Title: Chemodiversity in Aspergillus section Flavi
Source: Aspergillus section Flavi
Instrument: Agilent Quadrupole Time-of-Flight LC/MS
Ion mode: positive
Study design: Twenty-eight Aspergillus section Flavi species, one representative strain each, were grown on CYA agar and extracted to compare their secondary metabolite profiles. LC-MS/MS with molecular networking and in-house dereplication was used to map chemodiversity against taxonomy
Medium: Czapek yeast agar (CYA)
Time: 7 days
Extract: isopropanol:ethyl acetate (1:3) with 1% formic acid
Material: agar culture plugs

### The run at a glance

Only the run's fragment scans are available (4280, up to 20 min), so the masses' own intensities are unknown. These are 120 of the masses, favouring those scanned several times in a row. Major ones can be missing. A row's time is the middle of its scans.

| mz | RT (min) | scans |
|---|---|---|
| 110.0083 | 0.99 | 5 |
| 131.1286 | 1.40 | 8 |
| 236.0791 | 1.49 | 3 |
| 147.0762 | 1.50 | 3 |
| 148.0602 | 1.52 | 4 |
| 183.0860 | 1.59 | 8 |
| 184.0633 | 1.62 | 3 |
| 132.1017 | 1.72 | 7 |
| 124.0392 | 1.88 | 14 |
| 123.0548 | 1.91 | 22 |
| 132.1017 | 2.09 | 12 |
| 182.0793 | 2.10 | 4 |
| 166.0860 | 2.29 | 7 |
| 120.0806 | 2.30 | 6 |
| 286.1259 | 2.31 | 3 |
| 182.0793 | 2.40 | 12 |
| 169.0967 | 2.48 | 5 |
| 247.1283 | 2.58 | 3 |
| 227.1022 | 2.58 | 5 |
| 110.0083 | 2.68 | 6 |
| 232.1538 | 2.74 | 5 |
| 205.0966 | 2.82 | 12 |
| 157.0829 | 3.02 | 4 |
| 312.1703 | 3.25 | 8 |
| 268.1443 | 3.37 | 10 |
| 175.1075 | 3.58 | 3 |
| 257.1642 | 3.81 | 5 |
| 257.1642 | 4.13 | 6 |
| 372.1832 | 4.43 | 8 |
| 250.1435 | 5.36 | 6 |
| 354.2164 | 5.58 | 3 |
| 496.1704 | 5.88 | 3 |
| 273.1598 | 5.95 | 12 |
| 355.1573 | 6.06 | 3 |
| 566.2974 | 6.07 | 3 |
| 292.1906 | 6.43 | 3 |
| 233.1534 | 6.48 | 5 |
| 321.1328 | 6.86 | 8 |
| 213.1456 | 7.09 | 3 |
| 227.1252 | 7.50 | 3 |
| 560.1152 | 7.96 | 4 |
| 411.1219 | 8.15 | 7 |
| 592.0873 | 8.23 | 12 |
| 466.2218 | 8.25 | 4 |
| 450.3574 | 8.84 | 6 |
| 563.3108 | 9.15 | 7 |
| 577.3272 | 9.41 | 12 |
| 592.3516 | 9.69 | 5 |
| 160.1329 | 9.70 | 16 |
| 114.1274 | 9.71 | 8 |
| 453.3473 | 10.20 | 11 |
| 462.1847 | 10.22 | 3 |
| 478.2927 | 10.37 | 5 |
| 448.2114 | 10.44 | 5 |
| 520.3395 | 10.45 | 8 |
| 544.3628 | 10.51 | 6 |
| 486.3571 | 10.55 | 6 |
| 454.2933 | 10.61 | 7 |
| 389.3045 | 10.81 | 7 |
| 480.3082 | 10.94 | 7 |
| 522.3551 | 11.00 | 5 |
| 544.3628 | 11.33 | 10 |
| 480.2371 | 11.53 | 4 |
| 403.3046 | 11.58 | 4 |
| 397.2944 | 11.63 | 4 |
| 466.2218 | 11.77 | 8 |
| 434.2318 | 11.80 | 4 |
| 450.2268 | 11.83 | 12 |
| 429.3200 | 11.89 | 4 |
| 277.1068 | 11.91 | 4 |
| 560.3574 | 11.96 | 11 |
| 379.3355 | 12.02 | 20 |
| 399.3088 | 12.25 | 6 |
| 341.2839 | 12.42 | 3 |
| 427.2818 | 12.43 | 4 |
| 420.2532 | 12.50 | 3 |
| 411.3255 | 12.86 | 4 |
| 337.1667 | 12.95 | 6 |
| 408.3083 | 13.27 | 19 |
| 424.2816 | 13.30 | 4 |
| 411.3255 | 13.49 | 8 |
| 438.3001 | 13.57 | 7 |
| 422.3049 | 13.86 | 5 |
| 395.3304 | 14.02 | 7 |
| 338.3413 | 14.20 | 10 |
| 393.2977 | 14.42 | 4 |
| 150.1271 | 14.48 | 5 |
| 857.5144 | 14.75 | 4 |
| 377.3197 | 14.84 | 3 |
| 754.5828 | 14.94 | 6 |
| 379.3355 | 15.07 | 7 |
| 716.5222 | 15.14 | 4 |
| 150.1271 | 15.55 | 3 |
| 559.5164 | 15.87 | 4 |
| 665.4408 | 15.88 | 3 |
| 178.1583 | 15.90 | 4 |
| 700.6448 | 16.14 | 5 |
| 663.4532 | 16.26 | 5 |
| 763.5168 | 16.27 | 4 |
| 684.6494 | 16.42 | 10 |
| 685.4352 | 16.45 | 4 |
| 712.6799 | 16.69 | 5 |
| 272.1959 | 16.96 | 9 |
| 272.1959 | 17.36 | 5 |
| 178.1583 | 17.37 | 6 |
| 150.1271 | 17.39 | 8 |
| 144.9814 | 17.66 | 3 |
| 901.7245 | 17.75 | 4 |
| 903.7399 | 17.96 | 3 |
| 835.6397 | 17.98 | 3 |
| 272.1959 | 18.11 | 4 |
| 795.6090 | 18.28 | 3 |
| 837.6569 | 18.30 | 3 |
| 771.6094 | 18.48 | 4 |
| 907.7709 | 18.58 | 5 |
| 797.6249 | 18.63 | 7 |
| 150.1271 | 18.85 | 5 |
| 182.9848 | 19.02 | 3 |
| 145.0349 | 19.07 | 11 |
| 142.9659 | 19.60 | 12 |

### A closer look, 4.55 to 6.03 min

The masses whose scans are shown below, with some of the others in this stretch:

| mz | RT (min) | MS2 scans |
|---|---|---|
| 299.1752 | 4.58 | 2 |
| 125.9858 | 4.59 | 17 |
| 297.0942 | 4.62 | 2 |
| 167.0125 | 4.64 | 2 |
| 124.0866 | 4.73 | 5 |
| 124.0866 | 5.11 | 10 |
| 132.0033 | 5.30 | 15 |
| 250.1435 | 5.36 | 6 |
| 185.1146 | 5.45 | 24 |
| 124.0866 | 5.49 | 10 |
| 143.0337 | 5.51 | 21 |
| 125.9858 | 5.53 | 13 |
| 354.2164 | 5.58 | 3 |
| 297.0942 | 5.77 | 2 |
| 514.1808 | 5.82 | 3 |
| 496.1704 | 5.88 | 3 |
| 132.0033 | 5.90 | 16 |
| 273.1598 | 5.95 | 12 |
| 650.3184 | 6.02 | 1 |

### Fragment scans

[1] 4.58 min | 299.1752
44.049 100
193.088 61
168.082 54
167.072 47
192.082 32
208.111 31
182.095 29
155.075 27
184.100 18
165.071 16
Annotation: The ion is C18H23N2O2+. Confidence 0.97.
Peaks: 208.111 C15H14N+ (loss of C3H9NO2) | 193.088 C14H11N+• | 167.072 C12H9N+• | 44.049 C2H6N+

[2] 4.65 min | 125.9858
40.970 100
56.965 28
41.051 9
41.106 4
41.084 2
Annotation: Reads as inorganic or metal-containing ion. A better scan would help confirm this. Confidence 0.78.

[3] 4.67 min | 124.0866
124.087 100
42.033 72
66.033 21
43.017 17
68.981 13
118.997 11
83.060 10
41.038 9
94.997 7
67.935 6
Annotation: C6H10N3+; most likely C6H9N3 as [M+H]+. No structure assigned. Confidence 0.93.
Candidates for C6H9N3 [M+H]+, with the chance of each: 3,3'-Iminobispropanenitrile, N#CCCNCCC#N, p=0.15 | 2,4,6-trimethyl-1,3,5-triazine, Cc1nc(C)nc(C)n1, p=0.15 | Cyanomethine, Cc1cc(N)nc(C)n1, p=0.07 | not listed, p=0.63
Peaks: 124.087 C6H10N3+ precursor | 83.060 C4H7N2+ (loss of C2H3N) | 66.033 C4H4N+ (loss of C2H6N2) | 42.033 C2H4N+ (loss of C4H6N2) | 41.038 C3H5+ (loss of C3H5N3)

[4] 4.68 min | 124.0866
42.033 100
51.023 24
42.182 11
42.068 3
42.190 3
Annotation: C6H10N3+; most likely C6H9N3 as [M+H]+. No structure assigned. Confidence 0.77.
Candidates for C6H9N3 [M+H]+, with the chance of each: benzene-1,3,5-triamine, Nc1cc(N)cc(N)c1, p=0.26 | 2-amino-4,6-dimethylpyrimidine, Cc1cc(C)nc(N)n1, p=0.07 | 1,2,3,4-tetrahydrocyclopenta[c]pyrazol-4-amine, NC1C=CC2=C1CNN2, p=0.04 | not listed, p=0.63
Peaks: 51.023 C4H3+ (loss of C2H7N3) | 42.033 C2H4N+ (loss of C4H6N2)

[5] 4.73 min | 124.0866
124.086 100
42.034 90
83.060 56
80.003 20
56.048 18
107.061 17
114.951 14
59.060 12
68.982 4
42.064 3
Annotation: The ion is C6H10N3+. Confidence 1.00.
Peaks: 124.086 C6H10N3+ precursor | 107.061 C6H7N2+ (loss of NH3) | 83.060 C4H7N2+ (loss of C2H3N) | 59.060 C2H7N2+ (loss of C4H3N) | 42.034 C2H4N+ (loss of C4H6N2)

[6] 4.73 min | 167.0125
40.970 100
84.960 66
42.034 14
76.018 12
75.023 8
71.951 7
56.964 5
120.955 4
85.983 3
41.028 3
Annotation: Reads as inorganic or metal-containing ion. Confidence 0.80.

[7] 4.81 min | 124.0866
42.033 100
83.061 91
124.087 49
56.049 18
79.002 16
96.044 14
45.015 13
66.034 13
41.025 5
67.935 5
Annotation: The ion is C6H10N3+. Confidence 1.00.
Peaks: 124.087 C6H10N3+ precursor | 83.061 C4H7N2+ (loss of C2H3N) | 66.034 C4H4N+ (loss of C2H6N2) | 56.049 C3H6N+ (loss of C3H4N2) | 42.033 C2H4N+ (loss of C4H6N2)

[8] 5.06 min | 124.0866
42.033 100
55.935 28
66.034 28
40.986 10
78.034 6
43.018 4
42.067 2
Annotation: C6H10N3+; most likely C6H9N3 as [M+H]+. No structure assigned. Confidence 0.94.
Candidates for C6H9N3 [M+H]+, with the chance of each: 2,4,6-trimethyl-1,3,5-triazine, Cc1nc(C)nc(C)n1, p=0.17 | 2-amino-4,6-dimethylpyrimidine, Cc1cc(C)nc(N)n1, p=0.05 | Cyanomethine, Cc1cc(N)nc(C)n1, p=0.04 | not listed, p=0.74
Peaks: 78.034 C5H4N+ (loss of CH6N2) | 66.034 C4H4N+ (loss of C2H6N2) | 42.033 C2H4N+ (loss of C4H6N2)

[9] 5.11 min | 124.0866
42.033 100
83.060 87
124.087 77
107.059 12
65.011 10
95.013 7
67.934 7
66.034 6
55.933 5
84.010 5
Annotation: The ion is C6H10N3+. Confidence 1.00.
Peaks: 124.087 C6H10N3+ precursor | 83.060 C4H7N2+ (loss of C2H3N) | 66.034 C4H4N+ (loss of C2H6N2) | 42.033 C2H4N+ (loss of C4H6N2)

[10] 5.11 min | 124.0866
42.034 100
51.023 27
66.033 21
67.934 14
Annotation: C6H10N3+; most likely C6H9N3 as [M+H]+. No structure assigned. Confidence 0.97.
Peaks: 66.033 C4H4N+ (loss of C2H6N2) | 51.023 C4H3+ (loss of C2H7N3) | 42.034 C2H4N+ (loss of C4H6N2)

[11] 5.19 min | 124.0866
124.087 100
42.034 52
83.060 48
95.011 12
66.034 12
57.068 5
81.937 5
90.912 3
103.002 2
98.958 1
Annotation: The ion is C6H10N3+. Confidence 0.98.
Peaks: 124.087 C6H10N3+ precursor | 83.060 C4H7N2+ (loss of C2H3N) | 66.034 C4H4N+ (loss of C2H6N2) | 42.034 C2H4N+ (loss of C4H6N2)

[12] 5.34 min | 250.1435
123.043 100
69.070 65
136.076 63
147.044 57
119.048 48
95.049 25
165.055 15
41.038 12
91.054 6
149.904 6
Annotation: The ion is C14H20NO3+. Confidence 1.00.
Peaks: 165.055 C9H9O3+ (loss of C5H11N) | 147.044 C9H7O2+ | 136.076 C8H10NO+ | 123.043 C7H7O2+ | 119.048 C8H7O+ | 95.049 C6H7O+ | 91.054 C7H7+ | 69.070 C5H9+ | 41.038 C3H5+

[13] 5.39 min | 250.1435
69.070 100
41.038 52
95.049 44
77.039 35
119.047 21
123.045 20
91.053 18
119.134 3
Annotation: The ion is C14H20NO3+. Confidence 1.00.
Peaks: 95.049 C6H7O+ | 91.053 C7H7+ | 69.070 C5H9+ | 41.038 C3H5+

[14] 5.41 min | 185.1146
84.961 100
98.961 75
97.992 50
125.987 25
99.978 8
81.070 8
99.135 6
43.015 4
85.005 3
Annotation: Reads as inorganic or metal-containing ion. A better scan would help confirm this. Confidence 0.78.

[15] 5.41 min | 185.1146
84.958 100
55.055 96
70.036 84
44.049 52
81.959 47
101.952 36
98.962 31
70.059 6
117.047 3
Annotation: Reads as inorganic or metal-containing ion. A better scan would help confirm this. Confidence 0.78.

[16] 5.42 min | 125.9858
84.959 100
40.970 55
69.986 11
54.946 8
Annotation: Likely calcium adduct ion: CaC3H4NO2+. Confidence 0.75.

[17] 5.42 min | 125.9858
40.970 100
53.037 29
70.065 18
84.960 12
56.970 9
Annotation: Reads as inorganic or metal-containing ion. Confidence 0.65.

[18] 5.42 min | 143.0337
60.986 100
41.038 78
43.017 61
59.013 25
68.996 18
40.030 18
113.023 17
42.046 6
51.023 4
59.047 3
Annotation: The ion is C6H7O4+. Confidence 0.94.
Candidates for C6H6O4 [M+H]+, with the chance of each: O=c1cc(O)oc(CO)c1, p=0.11 | 5-Hydroxymaltol, Cc1occ(O)c(=O)c1O, p=0.05 | 3,4-dihydroxy-6-methylpyran-2-one, Cc1cc(O)c(O)c(=O)o1, p=0.03 | not listed, p=0.81
Peaks: 113.023 C5H5O3+ (loss of CH2O) | 59.013 C2H3O2+ (loss of C4H4O2) | 43.017 C2H3O+ | 41.038 C3H5+

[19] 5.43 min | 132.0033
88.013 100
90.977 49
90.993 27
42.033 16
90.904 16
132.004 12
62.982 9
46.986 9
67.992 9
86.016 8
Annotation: Likely salt cluster ion: C3H4NO2Na2+. A better scan would help confirm this. Confidence 0.95.

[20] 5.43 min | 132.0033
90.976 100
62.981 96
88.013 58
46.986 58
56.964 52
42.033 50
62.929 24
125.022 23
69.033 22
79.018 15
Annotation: Reads as inorganic or metal-containing ion. Confidence 0.80.

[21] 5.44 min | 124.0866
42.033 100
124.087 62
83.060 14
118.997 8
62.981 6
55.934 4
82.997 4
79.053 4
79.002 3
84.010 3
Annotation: C6H10N3+; most likely C6H9N3 as [M+H]+. No structure assigned. Confidence 0.92.
Candidates for C6H9N3 [M+H]+, with the chance of each: 3,3'-Iminobispropanenitrile, N#CCCNCCC#N, p=0.33 | 2,5-dimethylpyrimidin-4-amine, Cc1ncc(C)c(N)n1, p=0.08 | not listed, p=0.59
Peaks: 124.087 C6H10N3+ precursor | 83.060 C4H7N2+ (loss of C2H3N) | 42.033 C2H4N+ (loss of C4H6N2)

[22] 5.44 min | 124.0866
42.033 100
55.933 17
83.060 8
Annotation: [M+H]+ of C6H9N3, probably 3,3'-Iminobispropanenitrile, N#CCCNCCC#N. Confidence 0.73.
Candidates for C6H9N3 [M+H]+, with the chance of each: 3,3'-Iminobispropanenitrile, N#CCCNCCC#N, p=0.73 | 2-amino-4,6-dimethylpyrimidine, Cc1cc(C)nc(N)n1, p=0.08 | 2,5-dimethylpyrimidin-4-amine, Cc1ncc(C)c(N)n1, p=0.04 | not listed, p=0.15
Peaks: 83.060 C4H7N2+ (loss of C2H3N) | 42.033 C2H4N+ (loss of C4H6N2)

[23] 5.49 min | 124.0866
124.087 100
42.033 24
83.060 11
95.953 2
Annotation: The ion is C6H10N3+. Confidence 0.97.
Peaks: 124.087 C6H10N3+ precursor | 83.060 C4H7N2+ (loss of C2H3N) | 42.033 C2H4N+ (loss of C4H6N2)

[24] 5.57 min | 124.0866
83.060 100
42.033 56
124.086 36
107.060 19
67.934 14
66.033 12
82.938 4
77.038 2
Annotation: The ion is C6H10N3+. Confidence 1.00.
Peaks: 124.086 C6H10N3+ precursor | 107.060 C6H7N2+ (loss of NH3) | 83.060 C4H7N2+ (loss of C2H3N) | 66.033 C4H4N+ (loss of C2H6N2) | 42.033 C2H4N+ (loss of C4H6N2)

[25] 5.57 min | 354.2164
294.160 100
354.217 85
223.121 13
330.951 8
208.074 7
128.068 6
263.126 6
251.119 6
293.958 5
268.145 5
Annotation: C21H28N3O2+; most likely C21H27N3O2 as [M+H]+. No structure assigned. A better scan would help confirm this. Confidence 0.93.
Candidates for C21H27N3O2 [M+H]+, with the chance of each: CC(C)C(CO)NC(=O)C1C=C2c3cccc4[nH]cc(c34)CC2N(C)C1 (in silico), p=0.12 | not listed, p=0.88
Peaks: 354.217 C21H28N3O2+ precursor | 294.160 C18H20N3O+ (loss of C3H8O) | 268.145 C16H18N3O+ (loss of C5H10O) | 251.119 C16H15N2O+

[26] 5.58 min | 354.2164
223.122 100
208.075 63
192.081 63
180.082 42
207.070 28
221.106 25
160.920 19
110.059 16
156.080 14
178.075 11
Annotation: C21H28N3O2+; most likely C21H27N3O2 as [M+H]+. No structure assigned. Confidence 0.94. Class: Ergoline and derivatives.
Candidates for C21H27N3O2 [M+H]+, with the chance of each: CC(C)C(CO)NC(=O)C1C=C2c3cccc4[nH]cc(c34)CC2N(C)C1 (in silico), p=0.14 | CC(O)CC(C)NC(=O)C1C=C2c3cccc4[nH]cc(c34)CC2N(C)C1 (in silico), p=0.03 | not listed, p=0.83
Peaks: 223.122 C15H15N2+ | 221.106 C15H13N2+ | 208.075 C14H10NO+ | 192.081 C14H10N+ | 156.080 C11H10N+ | 110.059 C6H8NO+

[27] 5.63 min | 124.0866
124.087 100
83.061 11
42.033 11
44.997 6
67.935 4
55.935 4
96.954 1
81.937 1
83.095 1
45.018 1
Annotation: The ion is C6H10N3+. Confidence 0.98.
Peaks: 124.087 C6H10N3+ precursor | 83.061 C4H7N2+ (loss of C2H3N) | 42.033 C2H4N+ (loss of C4H6N2)

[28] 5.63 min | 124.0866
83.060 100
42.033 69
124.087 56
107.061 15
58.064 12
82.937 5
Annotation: The ion is C6H10N3+. Confidence 1.00.
Peaks: 124.087 C6H10N3+ precursor | 107.061 C6H7N2+ (loss of NH3) | 83.060 C4H7N2+ (loss of C2H3N) | 42.033 C2H4N+ (loss of C4H6N2)

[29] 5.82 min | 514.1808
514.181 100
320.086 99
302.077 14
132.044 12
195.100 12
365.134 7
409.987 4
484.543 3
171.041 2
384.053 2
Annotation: Best ion formula, uncertain: C25H28N3O9+. This ion alone may not settle the call. Confidence 0.70.
Peaks: 514.181 C25H28N3O9+ precursor | 365.134 C17H21N2O7+ | 320.086 C14H14N3O6+ | 302.077 C14H12N3O5+ | 195.100 C11H15O3+ | 132.044 C8H6NO+

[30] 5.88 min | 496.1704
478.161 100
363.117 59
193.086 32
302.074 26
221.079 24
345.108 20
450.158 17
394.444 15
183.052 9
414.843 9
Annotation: Best ion formula, uncertain: C25H26N3O8+. Confidence 0.61.
Peaks: 478.161 C25H24N3O7+ (loss of H2O) | 363.117 C17H19N2O7+ | 345.108 C17H17N2O6+ | 302.074 C11H14N2O8+• | 221.079 C10H11N3O3+• | 193.086 C11H13O3+

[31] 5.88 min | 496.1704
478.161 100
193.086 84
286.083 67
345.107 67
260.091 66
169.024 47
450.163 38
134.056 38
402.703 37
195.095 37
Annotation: Best ion formula, uncertain: C25H26N3O8+. Confidence 0.79.
Peaks: 478.161 C25H24N3O7+ (loss of H2O) | 450.163 C24H24N3O6+ (loss of CH2O2) | 345.107 C17H17N2O6+ | 286.083 C16H14O5+• | 260.091 C14H14NO4+ | 193.086 C11H13O3+ | 169.024 C6H5N2O4+ | 134.056 C3H8N3O3+

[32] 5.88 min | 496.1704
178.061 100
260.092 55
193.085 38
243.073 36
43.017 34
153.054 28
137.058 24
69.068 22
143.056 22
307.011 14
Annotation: Best ion formula, uncertain: C25H26N3O8+. A better scan would help confirm this. Confidence 0.78.
Peaks: 260.092 C14H14NO4+ | 243.073 C10H13NO6+• | 193.085 C11H13O3+ | 178.061 C8H8N3O2+ | 153.054 C8H9O3+ | 137.058 C6H7N3O+•

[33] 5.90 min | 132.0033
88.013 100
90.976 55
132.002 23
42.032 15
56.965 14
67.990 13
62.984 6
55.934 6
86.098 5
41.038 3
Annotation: Likely salt cluster ion: C3H4NO2Na2+. A better scan would help confirm this. Confidence 0.95.

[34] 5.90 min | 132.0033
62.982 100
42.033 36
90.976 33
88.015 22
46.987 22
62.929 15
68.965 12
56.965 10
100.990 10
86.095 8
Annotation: Reads as inorganic or metal-containing ion. Confidence 0.80.

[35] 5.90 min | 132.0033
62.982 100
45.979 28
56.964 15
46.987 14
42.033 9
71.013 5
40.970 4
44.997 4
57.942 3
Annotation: Reads as inorganic or metal-containing ion. Confidence 0.80.

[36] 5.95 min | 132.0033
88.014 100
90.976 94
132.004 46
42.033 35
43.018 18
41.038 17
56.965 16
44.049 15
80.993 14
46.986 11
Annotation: Likely salt cluster ion: C3H4NO2Na2+. A better scan would help confirm this. Confidence 0.95.

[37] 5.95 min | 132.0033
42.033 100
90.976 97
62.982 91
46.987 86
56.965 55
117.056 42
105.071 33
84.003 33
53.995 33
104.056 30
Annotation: Reads as inorganic or metal-containing ion. A better scan would help confirm this. Confidence 0.78.

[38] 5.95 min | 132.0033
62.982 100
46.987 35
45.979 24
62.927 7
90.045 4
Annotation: Reads as inorganic or metal-containing ion. Confidence 0.80.

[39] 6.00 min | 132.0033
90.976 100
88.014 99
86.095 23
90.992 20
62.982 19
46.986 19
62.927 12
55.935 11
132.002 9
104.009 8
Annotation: Reads as inorganic or metal-containing ion. A better scan would help confirm this. Confidence 0.78.

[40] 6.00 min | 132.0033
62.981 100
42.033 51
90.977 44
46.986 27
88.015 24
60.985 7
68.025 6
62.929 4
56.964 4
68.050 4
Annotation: Reads as inorganic or metal-containing ion. Confidence 0.80.

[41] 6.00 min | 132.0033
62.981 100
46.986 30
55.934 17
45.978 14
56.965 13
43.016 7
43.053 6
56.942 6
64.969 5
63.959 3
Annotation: Reads as inorganic or metal-containing ion. Confidence 0.80.

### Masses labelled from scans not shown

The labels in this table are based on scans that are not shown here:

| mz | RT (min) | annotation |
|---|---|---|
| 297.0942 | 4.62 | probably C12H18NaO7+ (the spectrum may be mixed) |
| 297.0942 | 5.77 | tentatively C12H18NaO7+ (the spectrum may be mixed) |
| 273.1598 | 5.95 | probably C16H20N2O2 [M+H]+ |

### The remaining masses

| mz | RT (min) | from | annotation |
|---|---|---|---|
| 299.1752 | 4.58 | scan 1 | C18H23N2O2+ |
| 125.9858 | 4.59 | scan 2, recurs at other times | probably an inorganic or metal-containing ion (perhaps background, or a peak's tail) |
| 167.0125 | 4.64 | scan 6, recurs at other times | probably an inorganic or metal-containing ion (perhaps background, or a peak's tail) |
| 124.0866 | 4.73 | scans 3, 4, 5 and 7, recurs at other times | probably C6H9N3 [M+H]+ (perhaps background, or a peak's tail) |
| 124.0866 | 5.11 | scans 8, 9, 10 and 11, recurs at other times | probably C6H9N3 [M+H]+ (perhaps background, or a peak's tail) |
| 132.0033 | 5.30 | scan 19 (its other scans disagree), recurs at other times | probably a salt cluster ion (perhaps background, or a peak's tail) |
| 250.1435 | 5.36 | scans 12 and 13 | C14H20NO3+ |
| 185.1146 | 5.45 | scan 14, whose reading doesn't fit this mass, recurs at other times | unknown (perhaps background, or a peak's tail) |
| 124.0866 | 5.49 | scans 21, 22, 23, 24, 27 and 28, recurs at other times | likely 3,3'-Iminobispropanenitrile, C6H9N3 [M+H]+ (perhaps background, or a peak's tail) |
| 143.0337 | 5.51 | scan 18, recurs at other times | C6H7O4+ (perhaps background, or a peak's tail) |
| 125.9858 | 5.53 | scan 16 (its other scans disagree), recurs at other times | probably a calcium adduct ion (perhaps background, or a peak's tail) |
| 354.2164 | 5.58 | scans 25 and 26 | probably C21H27N3O2 [M+H]+ |
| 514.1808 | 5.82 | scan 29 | tentatively C25H28N3O9+ |
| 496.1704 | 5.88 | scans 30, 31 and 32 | tentatively C25H26N3O8+ |
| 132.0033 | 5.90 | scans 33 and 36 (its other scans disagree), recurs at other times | probably a salt cluster ion (perhaps background, or a peak's tail) |
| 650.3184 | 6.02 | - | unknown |